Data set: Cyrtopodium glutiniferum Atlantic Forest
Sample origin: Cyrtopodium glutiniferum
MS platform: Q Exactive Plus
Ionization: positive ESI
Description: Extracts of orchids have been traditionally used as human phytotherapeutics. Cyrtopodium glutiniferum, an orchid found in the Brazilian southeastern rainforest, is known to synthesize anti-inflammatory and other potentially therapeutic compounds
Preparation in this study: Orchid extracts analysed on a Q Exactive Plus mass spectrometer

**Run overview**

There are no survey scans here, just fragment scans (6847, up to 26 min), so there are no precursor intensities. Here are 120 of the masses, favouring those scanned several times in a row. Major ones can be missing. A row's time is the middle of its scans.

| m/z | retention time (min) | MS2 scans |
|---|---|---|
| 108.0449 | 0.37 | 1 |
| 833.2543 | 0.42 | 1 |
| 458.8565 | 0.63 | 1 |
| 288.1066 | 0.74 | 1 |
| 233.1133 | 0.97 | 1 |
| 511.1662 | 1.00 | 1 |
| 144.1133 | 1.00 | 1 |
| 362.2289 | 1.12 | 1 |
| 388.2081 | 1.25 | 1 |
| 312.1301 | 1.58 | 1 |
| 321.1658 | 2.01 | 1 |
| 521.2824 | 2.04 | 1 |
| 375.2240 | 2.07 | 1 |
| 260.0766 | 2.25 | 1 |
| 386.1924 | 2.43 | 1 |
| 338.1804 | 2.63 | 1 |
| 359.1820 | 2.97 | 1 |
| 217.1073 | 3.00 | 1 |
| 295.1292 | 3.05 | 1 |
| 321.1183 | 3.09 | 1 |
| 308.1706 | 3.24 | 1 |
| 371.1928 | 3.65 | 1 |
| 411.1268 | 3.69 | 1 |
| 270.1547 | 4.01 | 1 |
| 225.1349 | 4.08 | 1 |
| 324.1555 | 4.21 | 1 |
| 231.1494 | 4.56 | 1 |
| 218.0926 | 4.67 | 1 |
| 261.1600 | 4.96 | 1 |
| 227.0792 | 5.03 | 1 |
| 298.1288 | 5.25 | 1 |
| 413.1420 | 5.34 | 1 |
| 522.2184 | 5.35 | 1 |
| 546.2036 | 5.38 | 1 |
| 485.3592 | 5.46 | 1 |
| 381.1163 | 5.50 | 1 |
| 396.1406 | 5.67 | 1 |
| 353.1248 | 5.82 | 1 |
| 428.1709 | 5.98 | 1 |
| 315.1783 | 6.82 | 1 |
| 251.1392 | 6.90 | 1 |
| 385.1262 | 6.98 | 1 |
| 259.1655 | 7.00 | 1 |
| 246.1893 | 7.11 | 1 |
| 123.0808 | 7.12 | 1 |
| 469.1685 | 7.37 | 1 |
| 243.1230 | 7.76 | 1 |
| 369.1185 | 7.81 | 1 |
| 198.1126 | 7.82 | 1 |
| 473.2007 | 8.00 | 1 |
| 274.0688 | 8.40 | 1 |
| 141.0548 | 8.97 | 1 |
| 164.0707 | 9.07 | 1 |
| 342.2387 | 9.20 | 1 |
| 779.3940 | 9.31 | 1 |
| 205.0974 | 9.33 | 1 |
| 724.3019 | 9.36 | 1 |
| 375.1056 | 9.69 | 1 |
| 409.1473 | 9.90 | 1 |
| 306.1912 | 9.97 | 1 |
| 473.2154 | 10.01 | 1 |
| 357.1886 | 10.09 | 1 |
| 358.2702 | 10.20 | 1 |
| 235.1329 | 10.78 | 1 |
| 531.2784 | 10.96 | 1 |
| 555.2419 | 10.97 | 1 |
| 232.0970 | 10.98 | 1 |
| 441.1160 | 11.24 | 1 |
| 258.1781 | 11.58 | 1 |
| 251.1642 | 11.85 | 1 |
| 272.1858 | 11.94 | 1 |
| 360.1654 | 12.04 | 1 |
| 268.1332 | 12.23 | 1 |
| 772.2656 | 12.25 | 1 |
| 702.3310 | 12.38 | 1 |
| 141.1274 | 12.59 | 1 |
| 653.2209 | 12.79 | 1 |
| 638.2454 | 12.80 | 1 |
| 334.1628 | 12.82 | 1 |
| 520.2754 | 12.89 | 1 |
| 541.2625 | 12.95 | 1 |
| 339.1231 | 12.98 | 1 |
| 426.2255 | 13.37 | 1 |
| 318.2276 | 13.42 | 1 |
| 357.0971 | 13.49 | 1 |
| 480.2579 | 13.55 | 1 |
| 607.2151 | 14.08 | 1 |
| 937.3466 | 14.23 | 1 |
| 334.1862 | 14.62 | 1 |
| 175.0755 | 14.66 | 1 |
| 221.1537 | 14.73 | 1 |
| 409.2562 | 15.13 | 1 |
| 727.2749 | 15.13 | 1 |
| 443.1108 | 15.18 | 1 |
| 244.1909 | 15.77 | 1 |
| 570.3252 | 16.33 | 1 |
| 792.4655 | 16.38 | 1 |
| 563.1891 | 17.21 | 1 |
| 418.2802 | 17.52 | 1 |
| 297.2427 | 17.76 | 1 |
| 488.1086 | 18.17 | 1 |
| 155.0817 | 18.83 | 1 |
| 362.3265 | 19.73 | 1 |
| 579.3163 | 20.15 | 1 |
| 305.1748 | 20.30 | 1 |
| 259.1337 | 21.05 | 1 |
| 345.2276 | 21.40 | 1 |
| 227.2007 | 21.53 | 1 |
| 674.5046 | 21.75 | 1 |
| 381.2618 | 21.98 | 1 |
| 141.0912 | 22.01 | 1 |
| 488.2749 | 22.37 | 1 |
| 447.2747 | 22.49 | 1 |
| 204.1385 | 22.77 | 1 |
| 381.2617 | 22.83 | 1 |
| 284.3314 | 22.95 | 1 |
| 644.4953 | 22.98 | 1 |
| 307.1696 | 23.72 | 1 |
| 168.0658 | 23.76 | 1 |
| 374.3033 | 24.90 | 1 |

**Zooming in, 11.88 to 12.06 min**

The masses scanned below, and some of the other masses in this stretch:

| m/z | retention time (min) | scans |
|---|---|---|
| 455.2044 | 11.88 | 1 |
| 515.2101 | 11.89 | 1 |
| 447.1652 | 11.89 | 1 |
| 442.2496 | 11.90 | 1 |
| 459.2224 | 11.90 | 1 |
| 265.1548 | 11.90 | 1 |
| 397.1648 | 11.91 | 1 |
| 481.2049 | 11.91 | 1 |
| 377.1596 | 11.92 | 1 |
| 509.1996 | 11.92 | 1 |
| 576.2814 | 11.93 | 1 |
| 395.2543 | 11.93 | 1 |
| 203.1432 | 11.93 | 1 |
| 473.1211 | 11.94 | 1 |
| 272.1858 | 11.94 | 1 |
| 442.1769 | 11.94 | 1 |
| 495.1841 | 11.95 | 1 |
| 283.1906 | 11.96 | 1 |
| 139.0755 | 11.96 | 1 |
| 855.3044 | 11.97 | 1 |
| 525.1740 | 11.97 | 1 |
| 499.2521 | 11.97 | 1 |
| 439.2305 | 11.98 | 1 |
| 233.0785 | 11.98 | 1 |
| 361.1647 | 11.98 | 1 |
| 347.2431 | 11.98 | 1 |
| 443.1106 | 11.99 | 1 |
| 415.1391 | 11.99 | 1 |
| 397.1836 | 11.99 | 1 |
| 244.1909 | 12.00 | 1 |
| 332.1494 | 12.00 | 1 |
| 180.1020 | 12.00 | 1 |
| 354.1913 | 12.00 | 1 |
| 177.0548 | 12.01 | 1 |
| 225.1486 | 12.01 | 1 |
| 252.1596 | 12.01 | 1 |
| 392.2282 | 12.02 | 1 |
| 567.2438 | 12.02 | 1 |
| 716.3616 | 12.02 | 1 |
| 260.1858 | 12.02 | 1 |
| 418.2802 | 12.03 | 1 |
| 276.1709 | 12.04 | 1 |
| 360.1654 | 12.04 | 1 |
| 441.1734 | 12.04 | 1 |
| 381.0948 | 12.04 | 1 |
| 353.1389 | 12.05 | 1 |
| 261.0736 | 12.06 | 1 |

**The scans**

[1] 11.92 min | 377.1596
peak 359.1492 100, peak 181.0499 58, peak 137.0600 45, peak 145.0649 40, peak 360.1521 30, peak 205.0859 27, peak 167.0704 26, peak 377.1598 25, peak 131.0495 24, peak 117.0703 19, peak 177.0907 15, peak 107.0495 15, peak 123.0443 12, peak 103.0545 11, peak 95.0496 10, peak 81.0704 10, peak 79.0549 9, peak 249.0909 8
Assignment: Ion C20H25O7+, likely [M+H]+ of C20H24O7; structure open.
Peak assignments: 377.1598 precursor; 205.0859 C12H13O3+; 181.0499 C9H9O4+; 167.0704 C9H11O3+; 145.0649 C10H9O+; 137.0600 C8H9O2+; 131.0495 C9H7O+; 123.0443 C7H7O2+; 117.0703 C9H9+; 107.0495 C7H7O+; 103.0545 C8H7+; 95.0496 C6H7O+; 81.0704 C6H9+; 79.0549 C6H7+

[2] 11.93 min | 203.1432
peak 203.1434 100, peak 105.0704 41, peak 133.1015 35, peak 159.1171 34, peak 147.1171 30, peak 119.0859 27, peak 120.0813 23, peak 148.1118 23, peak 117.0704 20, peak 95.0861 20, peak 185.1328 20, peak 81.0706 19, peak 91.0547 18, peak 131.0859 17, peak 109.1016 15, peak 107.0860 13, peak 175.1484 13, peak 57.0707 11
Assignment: Mass differences fit H2O to 185.1328, CO to 175.1484. Fragments with one fitting formula: 159.1171 C12H15+, 147.1171 C11H15+, 133.1015 C10H13+, 131.0859 C10H11+, 119.0859 C9H11+, 117.0704 C9H9+, 109.1016 C8H13+, 107.0860 C8H11+, 105.0704 C8H9+, 95.0861 C7H11+, 91.0547 C7H7+, 81.0706 C6H9+. Commonly read as 91.0547 (benzyl or tropylium), though other structures fit.

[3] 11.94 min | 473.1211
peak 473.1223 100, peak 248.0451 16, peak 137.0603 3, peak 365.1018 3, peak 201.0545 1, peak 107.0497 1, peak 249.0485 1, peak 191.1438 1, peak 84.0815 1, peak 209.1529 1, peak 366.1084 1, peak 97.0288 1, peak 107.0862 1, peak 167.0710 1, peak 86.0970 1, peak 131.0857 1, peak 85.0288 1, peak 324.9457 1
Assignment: Fragments with one fitting formula: 167.0710 C9H11O3+, 137.0603 C8H9O2+, 107.0862 C8H11+, 107.0497 C7H7O+, 97.0288 C5H5O2+, 84.0815 C5H10N+.

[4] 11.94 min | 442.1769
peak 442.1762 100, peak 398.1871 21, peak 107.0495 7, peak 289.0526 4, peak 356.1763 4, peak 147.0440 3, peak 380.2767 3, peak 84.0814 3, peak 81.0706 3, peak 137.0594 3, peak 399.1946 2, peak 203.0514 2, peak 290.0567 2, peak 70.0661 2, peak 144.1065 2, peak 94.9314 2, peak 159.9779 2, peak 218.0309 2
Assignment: Fragments with one fitting formula: 107.0495 C7H7O+, 84.0814 C5H10N+, 81.0706 C6H9+.

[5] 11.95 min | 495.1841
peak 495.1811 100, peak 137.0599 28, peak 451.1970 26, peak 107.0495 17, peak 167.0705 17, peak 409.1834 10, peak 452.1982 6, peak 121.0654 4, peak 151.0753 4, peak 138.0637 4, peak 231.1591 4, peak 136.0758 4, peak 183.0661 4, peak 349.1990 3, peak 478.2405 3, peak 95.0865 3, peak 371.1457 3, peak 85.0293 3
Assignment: Fragments with one fitting formula: 121.0654 C8H9O+, 107.0495 C7H7O+.

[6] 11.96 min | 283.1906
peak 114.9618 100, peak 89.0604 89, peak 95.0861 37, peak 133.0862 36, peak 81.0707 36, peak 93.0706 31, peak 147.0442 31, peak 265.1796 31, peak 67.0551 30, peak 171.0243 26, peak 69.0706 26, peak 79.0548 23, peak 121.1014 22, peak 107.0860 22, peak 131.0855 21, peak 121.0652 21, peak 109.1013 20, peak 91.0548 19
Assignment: Ion C16H27O4+, likely [M+H]+ of C16H26O4; structure open.
Peak assignments: 147.0442 C9H7O2+; 131.0855 C10H11+; 121.1014 C9H13+; 121.0652 C8H9O+; 109.1013 C8H13+; 107.0860 C8H11+; 95.0861 C7H11+; 93.0706 C7H9+; 91.0548 C7H7+; 81.0707 C6H9+; 79.0548 C6H7+; 69.0706 C5H9+; 67.0551 C5H7+

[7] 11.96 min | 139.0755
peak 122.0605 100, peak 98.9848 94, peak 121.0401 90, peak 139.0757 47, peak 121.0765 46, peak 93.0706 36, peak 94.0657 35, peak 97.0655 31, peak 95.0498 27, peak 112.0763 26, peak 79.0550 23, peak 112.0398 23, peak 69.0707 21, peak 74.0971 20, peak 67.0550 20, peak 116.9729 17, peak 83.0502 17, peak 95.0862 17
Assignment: Mass differences fit C2H2O to 97.0655, CO2 to 95.0862, CH2O2 to 93.0706, C2H4O2 to 79.0550. Fragments with one fitting formula: 97.0655 C6H9O+, 95.0862 C7H11+, 95.0498 C6H7O+, 94.0657 C6H8N+, 93.0706 C7H9+, 79.0550 C6H7+, 74.0971 C4H12N+.

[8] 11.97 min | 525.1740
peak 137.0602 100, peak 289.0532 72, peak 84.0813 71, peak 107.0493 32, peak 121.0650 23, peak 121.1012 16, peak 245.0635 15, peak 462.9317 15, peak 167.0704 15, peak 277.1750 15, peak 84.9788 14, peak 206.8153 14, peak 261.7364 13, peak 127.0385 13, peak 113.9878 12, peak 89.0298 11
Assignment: Fragments with one fitting formula: 137.0602 C8H9O2+, 121.1012 C9H13+, 121.0650 C8H9O+, 107.0493 C7H7O+, 84.0813 C5H10N+. Commonly read as 84.0813 (lysine or pipecolate immonium), though other structures fit.

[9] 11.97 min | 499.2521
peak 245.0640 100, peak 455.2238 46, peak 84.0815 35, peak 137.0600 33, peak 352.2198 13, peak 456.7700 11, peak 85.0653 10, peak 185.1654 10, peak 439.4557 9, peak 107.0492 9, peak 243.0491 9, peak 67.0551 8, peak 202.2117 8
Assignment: Fragments with one fitting formula: 107.0492 C7H7O+, 85.0653 C5H9O+, 84.0815 C5H10N+. Commonly read as 84.0815 (lysine or pipecolate immonium), though other structures fit.

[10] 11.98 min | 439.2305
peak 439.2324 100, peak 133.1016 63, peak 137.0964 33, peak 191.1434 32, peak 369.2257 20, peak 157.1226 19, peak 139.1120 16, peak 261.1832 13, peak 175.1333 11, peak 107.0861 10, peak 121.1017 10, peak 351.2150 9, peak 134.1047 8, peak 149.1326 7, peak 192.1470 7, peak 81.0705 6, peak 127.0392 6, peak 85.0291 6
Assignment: Ion C21H36NaO8+, likely [M+Na]+ of C21H36O8; structure open.
Peak assignments: 439.2324 precursor; 369.2257 C18H34NaO6+ (loss of C3H2O2); 351.2150 C18H32NaO5+ (loss of C3H4O3); 261.1832 C15H26NaO2+; 191.1434 C13H19O+; 175.1333 C9H19O3+; 157.1226 C9H17O2+; 149.1326 C11H17+; 139.1120 C9H15O+; 137.0964 C9H13O+; 133.1016 C10H13+; 127.0392 C6H7O3+; 121.1017 C9H13+; 107.0861 C8H11+; 85.0291 C4H5O2+; 81.0705 C6H9+

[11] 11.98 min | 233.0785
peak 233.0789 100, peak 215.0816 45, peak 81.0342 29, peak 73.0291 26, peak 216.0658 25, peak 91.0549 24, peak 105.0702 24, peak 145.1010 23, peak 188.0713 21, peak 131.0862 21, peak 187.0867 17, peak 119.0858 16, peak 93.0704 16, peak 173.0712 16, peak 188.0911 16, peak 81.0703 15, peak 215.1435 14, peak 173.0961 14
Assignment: Composition C11H14NaO4+; not identified further. This ion alone may not settle the call.

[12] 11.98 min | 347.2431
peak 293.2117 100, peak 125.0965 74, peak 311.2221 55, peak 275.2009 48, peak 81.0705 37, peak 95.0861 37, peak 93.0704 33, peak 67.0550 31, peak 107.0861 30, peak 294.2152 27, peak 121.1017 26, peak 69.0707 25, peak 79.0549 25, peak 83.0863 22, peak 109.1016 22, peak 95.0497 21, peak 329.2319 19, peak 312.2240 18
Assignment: Ion C18H35O6+, likely [M+H]+ of C18H34O6; structure open.
Peak assignments: 311.2221 C18H31O4+ (loss of 2 H2O); 293.2117 C18H29O3+ (loss of 3 H2O); 275.2009 C18H27O2+; 125.0965 C8H13O+; 121.1017 C9H13+; 109.1016 C8H13+; 107.0861 C8H11+; 95.0861 C7H11+; 95.0497 C6H7O+; 93.0704 C7H9+; 83.0863 C6H11+; 81.0705 C6H9+; 79.0549 C6H7+; 69.0707 C5H9+; 67.0550 C5H7+

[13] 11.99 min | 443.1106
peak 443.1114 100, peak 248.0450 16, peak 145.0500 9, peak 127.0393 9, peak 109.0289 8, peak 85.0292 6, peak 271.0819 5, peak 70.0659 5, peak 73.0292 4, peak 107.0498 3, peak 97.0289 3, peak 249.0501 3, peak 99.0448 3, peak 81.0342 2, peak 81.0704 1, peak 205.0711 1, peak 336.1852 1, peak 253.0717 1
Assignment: Fragments with one fitting formula: 145.0500 C6H9O4+, 127.0393 C6H7O3+, 109.0289 C6H5O2+, 107.0498 C7H7O+, 99.0448 C5H7O2+, 97.0289 C5H5O2+, 85.0292 C4H5O2+, 81.0704 C6H9+, 81.0342 C5H5O+, 73.0292 C3H5O2+.

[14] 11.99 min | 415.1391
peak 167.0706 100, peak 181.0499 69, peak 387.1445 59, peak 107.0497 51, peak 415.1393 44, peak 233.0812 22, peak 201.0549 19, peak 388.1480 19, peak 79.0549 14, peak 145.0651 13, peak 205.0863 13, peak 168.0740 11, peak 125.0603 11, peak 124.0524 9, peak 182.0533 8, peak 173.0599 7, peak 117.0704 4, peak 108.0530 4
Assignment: Composition C22H23O8+; not identified further.
Peak assignments: 415.1393 precursor; 387.1445 C21H23O7+ (loss of CO); 233.0812 C13H13O4+; 205.0863 C12H13O3+; 201.0549 C12H9O3+; 181.0499 C9H9O4+; 173.0599 C11H9O2+; 167.0706 C9H11O3+; 145.0651 C10H9O+; 125.0603 C7H9O2+; 117.0704 C9H9+; 107.0497 C7H7O+; 79.0549 C6H7+

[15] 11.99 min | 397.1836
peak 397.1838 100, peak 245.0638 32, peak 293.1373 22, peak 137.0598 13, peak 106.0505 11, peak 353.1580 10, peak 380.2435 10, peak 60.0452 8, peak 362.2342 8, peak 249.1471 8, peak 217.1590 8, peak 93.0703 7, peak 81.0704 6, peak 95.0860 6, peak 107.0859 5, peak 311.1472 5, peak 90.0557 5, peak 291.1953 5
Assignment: Ion C18H30NaO8+, likely [M+Na]+ of C18H30O8; structure open.
Peak assignments: 397.1838 precursor; 353.1580 C16H26NaO7+ (loss of C2H4O); 311.1472 C14H24NaO6+ (loss of C4H6O2); 293.1373 C14H22NaO5+; 249.1471 C13H22NaO3+; 245.0638 C8H14NaO7+; 217.1590 C15H21O+; 137.0598 C8H9O2+; 107.0859 C8H11+; 95.0860 C7H11+; 93.0703 C7H9+; 81.0704 C6H9+

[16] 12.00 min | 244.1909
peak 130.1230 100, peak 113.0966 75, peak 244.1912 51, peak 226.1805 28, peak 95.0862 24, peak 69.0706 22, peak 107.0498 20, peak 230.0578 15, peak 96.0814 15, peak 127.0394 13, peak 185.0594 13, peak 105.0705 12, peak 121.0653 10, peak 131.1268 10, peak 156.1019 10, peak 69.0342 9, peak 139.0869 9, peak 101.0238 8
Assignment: Ion C13H26NO3+, likely [M+H]+ of C13H25NO3; structure open.
Peak assignments: 244.1912 precursor; 226.1805 C13H24NO2+ (loss of H2O); 156.1019 C8H14NO2+ (loss of C5H12O); 130.1230 C7H16NO+; 127.0394 C6H7O3+; 121.0653 C8H9O+; 113.0966 C7H13O+; 107.0498 C7H7O+; 105.0705 C8H9+; 101.0238 C4H5O3+; 96.0814 C6H10N+; 95.0862 C7H11+; 69.0706 C5H9+; 69.0342 C4H5O+
Ranked candidates for C13H25NO3 [M+H]+: 6-hydroxy-N-(6-oxoheptyl)hexanamide, CC(=O)CCCCCNC(=O)CCCCCO: 0.26; other: 0.74

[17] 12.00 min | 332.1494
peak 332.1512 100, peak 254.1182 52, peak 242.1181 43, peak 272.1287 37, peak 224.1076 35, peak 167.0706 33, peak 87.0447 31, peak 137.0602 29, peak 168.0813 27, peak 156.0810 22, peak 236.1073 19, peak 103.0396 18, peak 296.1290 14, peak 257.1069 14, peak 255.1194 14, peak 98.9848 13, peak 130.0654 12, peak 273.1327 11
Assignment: Ion C18H22NO5+, likely [M+H]+ of C18H21NO5; structure open.
Peak assignments: 332.1512 precursor; 296.1290 C18H18NO3+ (loss of 2 H2O); 272.1287 C16H18NO3+ (loss of C2H4O2); 254.1182 C16H16NO2+ (loss of C2H6O3); 242.1181 C15H16NO2+ (loss of C3H6O3); 236.1073 C16H14NO+; 224.1076 C15H14NO+; 168.0813 C12H10N+; 167.0706 C9H11O3+; 156.0810 C11H10N+; 137.0602 C8H9O2+; 130.0654 C9H8N+; 103.0396 C4H7O3+; 87.0447 C4H7O2+

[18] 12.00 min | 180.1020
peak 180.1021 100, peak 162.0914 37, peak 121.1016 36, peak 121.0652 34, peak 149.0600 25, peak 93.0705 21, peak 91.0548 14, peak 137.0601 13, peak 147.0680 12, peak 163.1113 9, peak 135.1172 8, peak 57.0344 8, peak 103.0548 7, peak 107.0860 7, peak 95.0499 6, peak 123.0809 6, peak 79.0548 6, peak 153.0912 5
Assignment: Composition C10H14NO2+; not identified further.
Peak assignments: 180.1021 precursor; 162.0914 C10H12NO+ (loss of H2O); 153.0912 C9H13O2+ (loss of HCN); 149.0600 C9H9O2+ (loss of CH5N); 147.0680 C9H9NO+•; 137.0601 C8H9O2+ (loss of C2H5N); 123.0809 C8H11O+ (loss of C2H3NO); 121.1016 C9H13+ (loss of CHNO2); 121.0652 C8H9O+ (loss of C2H5NO); 107.0860 C8H11+ (loss of C2H3NO2); 103.0548 C8H7+ (loss of C2H7NO2); 95.0499 C6H7O+ (loss of C4H7NO); 93.0705 C7H9+ (loss of C3H5NO2); 91.0548 C7H7+ (loss of C3H7NO2); 79.0548 C6H7+; 57.0344 C3H5O+

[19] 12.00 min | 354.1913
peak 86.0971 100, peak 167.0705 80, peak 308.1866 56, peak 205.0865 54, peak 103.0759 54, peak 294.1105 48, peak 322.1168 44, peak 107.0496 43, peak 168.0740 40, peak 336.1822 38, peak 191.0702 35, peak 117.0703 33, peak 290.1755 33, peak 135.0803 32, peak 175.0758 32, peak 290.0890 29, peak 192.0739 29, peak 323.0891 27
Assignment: Ion C18H28NO6+, likely [M+H]+ of C18H27NO6; structure open.
Peak assignments: 336.1822 C18H26NO5+ (loss of H2O); 308.1866 C17H26NO4+ (loss of CH2O2); 294.1105 C15H18O6+•; 290.1755 C17H24NO3+ (loss of CH2O2 + H2O); 205.0865 C12H13O3+; 191.0702 C11H11O3+; 175.0758 C11H11O2+; 167.0705 C9H11O3+; 135.0803 C9H11O+; 117.0703 C9H9+; 107.0496 C7H7O+; 103.0759 C5H11O2+; 86.0971 C5H12N+

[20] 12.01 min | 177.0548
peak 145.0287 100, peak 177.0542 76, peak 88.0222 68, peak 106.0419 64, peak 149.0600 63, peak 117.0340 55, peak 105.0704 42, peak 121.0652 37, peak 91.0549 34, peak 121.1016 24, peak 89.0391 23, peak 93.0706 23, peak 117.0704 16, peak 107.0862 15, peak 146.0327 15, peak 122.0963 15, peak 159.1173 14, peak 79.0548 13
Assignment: Ion C10H9O3+, likely [M+H]+ of C10H8O3; structure open.
Peak assignments: 177.0542 precursor; 149.0600 C9H9O2+ (loss of CO); 145.0287 C9H5O2+ (loss of CH4O); 121.0652 C8H9O+ (loss of C2O2); 117.0340 C8H5O+ (loss of C2H4O2); 106.0419 C7H6O+•; 105.0704 C8H9+ (loss of C2O3); 93.0706 C7H9+ (loss of C3O3); 91.0549 C7H7+ (loss of C3H2O3); 89.0391 C7H5+ (loss of C3H4O3); 79.0548 C6H7+ (loss of C4H2O3)

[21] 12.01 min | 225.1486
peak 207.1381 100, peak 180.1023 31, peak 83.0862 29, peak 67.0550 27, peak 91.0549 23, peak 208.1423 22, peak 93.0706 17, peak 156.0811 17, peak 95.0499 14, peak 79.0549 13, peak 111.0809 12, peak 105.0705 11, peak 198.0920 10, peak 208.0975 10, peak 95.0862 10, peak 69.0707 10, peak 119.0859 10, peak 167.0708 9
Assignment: Ion C13H21O3+, likely [M+H]+ of C13H20O3; structure open.
Peak assignments: 207.1381 C13H19O2+ (loss of H2O); 167.0708 C9H11O3+ (loss of C4H10); 119.0859 C9H11+; 111.0809 C7H11O+; 105.0705 C8H9+; 95.0862 C7H11+; 95.0499 C6H7O+; 93.0706 C7H9+; 91.0549 C7H7+; 83.0862 C6H11+; 79.0549 C6H7+; 69.0707 C5H9+; 67.0550 C5H7+

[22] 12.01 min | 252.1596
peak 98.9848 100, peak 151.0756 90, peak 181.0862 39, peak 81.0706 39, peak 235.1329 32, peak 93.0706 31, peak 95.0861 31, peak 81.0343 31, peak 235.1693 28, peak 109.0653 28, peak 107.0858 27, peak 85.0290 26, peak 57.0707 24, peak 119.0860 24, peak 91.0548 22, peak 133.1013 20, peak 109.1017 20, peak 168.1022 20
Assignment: Composition C14H22NO3+; not identified further.
Peak assignments: 235.1329 C14H19O3+ (loss of NH3); 181.0862 C10H13O3+ (loss of C4H9N); 168.1022 C9H14NO2+ (loss of C5H8O); 151.0756 C9H11O2+; 133.1013 C10H13+; 119.0860 C9H11+; 109.1017 C8H13+; 109.0653 C7H9O+; 107.0858 C8H11+; 95.0861 C7H11+; 93.0706 C7H9+; 91.0548 C7H7+; 85.0290 C4H5O2+; 81.0706 C6H9+; 81.0343 C5H5O+; 57.0707 C4H9+

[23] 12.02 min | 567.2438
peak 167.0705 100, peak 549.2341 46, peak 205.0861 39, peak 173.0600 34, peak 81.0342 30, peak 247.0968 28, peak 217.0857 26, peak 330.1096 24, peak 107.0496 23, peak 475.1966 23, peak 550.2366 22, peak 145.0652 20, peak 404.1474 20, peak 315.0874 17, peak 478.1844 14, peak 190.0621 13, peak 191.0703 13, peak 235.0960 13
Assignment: Ion C28H39O12+, likely [M+H]+ of C28H38O12; structure open. Class: Furanoid lignans.
Peak assignments: 549.2341 C28H37O11+ (loss of H2O); 478.1844 C24H30O10+•; 404.1474 C21H24O8+•; 315.0874 C17H15O6+; 247.0968 C14H15O4+; 205.0861 C12H13O3+; 191.0703 C11H11O3+; 173.0600 C11H9O2+; 167.0705 C9H11O3+; 145.0652 C10H9O+; 107.0496 C7H7O+; 81.0342 C5H5O+
Ranked candidates for C28H38O12 [M+H]+: COc1cc(C2OCC3C(c4cc(OC)c(OC(CO)CO)c(OC)c4)OCC23)cc(OC)c1OC(CO)CO (in silico): 0.12; other: 0.88

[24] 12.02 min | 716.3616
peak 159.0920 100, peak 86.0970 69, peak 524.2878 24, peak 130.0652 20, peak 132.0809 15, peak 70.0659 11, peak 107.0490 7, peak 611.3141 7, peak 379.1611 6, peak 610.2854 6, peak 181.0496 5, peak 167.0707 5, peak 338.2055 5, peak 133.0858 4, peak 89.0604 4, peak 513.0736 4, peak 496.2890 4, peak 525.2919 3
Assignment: Best ion formula, uncertain: C34H50N7O10+.
Peak assignments: 610.2854 C26H40N7O10+; 379.1611 C16H27O10+; 338.2055 C12H28N5O6+; 181.0496 C9H9O4+; 167.0707 C9H11O3+; 159.0920 C10H11N2+; 132.0809 C9H10N+; 130.0652 C9H8N+; 107.0490 C7H7O+; 86.0970 C5H12N+; 70.0659 C4H8N+

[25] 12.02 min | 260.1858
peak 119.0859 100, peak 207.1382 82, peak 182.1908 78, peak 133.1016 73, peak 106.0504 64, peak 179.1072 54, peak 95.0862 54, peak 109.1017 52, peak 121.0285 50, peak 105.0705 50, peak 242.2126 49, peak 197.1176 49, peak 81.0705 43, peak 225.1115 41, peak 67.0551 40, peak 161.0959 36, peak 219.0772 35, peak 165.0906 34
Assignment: Composition C13H26NO4+; not identified further.
Peak assignments: 207.1382 C13H19O2+ (loss of 2 H2O + NH3); 197.1176 C11H17O3+; 182.1908 C12H24N+ (loss of CH2O4); 179.1072 C11H15O2+; 161.0959 C11H13O+; 133.1016 C10H13+; 121.0285 C7H5O2+; 119.0859 C9H11+; 109.1017 C8H13+; 106.0504 C3H8NO3+; 105.0705 C8H9+; 95.0862 C7H11+; 81.0705 C6H9+; 67.0551 C5H7+

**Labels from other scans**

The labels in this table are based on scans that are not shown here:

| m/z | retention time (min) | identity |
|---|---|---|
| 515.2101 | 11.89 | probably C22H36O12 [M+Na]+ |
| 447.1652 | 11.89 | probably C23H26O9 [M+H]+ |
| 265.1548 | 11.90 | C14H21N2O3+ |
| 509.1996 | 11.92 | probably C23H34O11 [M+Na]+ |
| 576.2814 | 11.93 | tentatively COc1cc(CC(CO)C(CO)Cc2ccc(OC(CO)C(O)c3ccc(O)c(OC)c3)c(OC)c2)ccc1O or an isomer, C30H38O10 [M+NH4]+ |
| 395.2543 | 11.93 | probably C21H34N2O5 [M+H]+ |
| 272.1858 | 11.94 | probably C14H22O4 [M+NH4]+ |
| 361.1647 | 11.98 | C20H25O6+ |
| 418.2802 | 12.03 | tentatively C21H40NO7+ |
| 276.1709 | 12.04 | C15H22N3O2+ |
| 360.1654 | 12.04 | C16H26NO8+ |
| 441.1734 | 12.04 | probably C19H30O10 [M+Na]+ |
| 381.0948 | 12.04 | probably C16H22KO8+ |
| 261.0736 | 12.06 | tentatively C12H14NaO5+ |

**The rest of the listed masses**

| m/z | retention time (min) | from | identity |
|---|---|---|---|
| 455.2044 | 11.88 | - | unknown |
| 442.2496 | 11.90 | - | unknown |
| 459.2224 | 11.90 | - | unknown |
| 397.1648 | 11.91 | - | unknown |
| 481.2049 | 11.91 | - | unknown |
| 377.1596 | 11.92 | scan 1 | probably C20H24O7 [M+H]+ |
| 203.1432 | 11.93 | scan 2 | unknown |
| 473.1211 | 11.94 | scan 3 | unknown |
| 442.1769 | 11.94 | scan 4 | unknown |
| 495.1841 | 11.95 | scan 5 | unknown |
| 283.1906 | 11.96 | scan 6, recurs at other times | probably C16H26O4 [M+H]+ (perhaps background, or a peak's tail) |
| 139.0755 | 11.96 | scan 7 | unknown |
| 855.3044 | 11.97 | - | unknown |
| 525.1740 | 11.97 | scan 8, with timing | probably [M+K]+ of the molecule that gives 509.1996 (C23H34O11) |
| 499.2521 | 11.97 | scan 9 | unknown |
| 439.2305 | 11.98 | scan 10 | probably C21H36O8 [M+Na]+ |
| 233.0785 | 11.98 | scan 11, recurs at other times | probably C11H14NaO4+ (perhaps background, or a peak's tail) |
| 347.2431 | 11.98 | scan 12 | probably C18H34O6 [M+H]+ |
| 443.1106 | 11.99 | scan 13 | unknown |
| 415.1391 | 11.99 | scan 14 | C22H23O8+ |
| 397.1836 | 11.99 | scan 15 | probably C18H30O8 [M+Na]+ |
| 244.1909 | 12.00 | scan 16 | probably C13H25NO3 [M+H]+ |
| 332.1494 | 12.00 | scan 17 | probably C18H21NO5 [M+H]+ |
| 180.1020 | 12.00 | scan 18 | C10H14NO2+ |
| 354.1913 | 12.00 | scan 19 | probably C18H27NO6 [M+H]+ |
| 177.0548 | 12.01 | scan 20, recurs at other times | probably C10H8O3 [M+H]+ (perhaps background, or a peak's tail) |
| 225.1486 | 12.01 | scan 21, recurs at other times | probably C13H20O3 [M+H]+ (perhaps background, or a peak's tail) |
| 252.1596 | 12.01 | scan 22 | C14H22NO3+ |
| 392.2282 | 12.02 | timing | probably [M+NH4]+ of the molecule that gives 397.1836 (C18H30O8) |
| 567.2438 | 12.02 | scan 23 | probably C28H38O12 [M+H]+ |
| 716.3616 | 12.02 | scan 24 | tentatively C34H50N7O10+ |
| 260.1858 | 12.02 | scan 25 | C13H26NO4+ |
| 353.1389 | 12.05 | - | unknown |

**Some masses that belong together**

- At 11.92 min, 2 masses probably come from one molecule, C23H34O11: 509.1996 [M+Na]+ and 525.1740 [M+K]+.
- At 11.99 min, 2 masses probably come from one molecule, C18H30O8: 397.1836 [M+Na]+ and 392.2282 [M+NH4]+.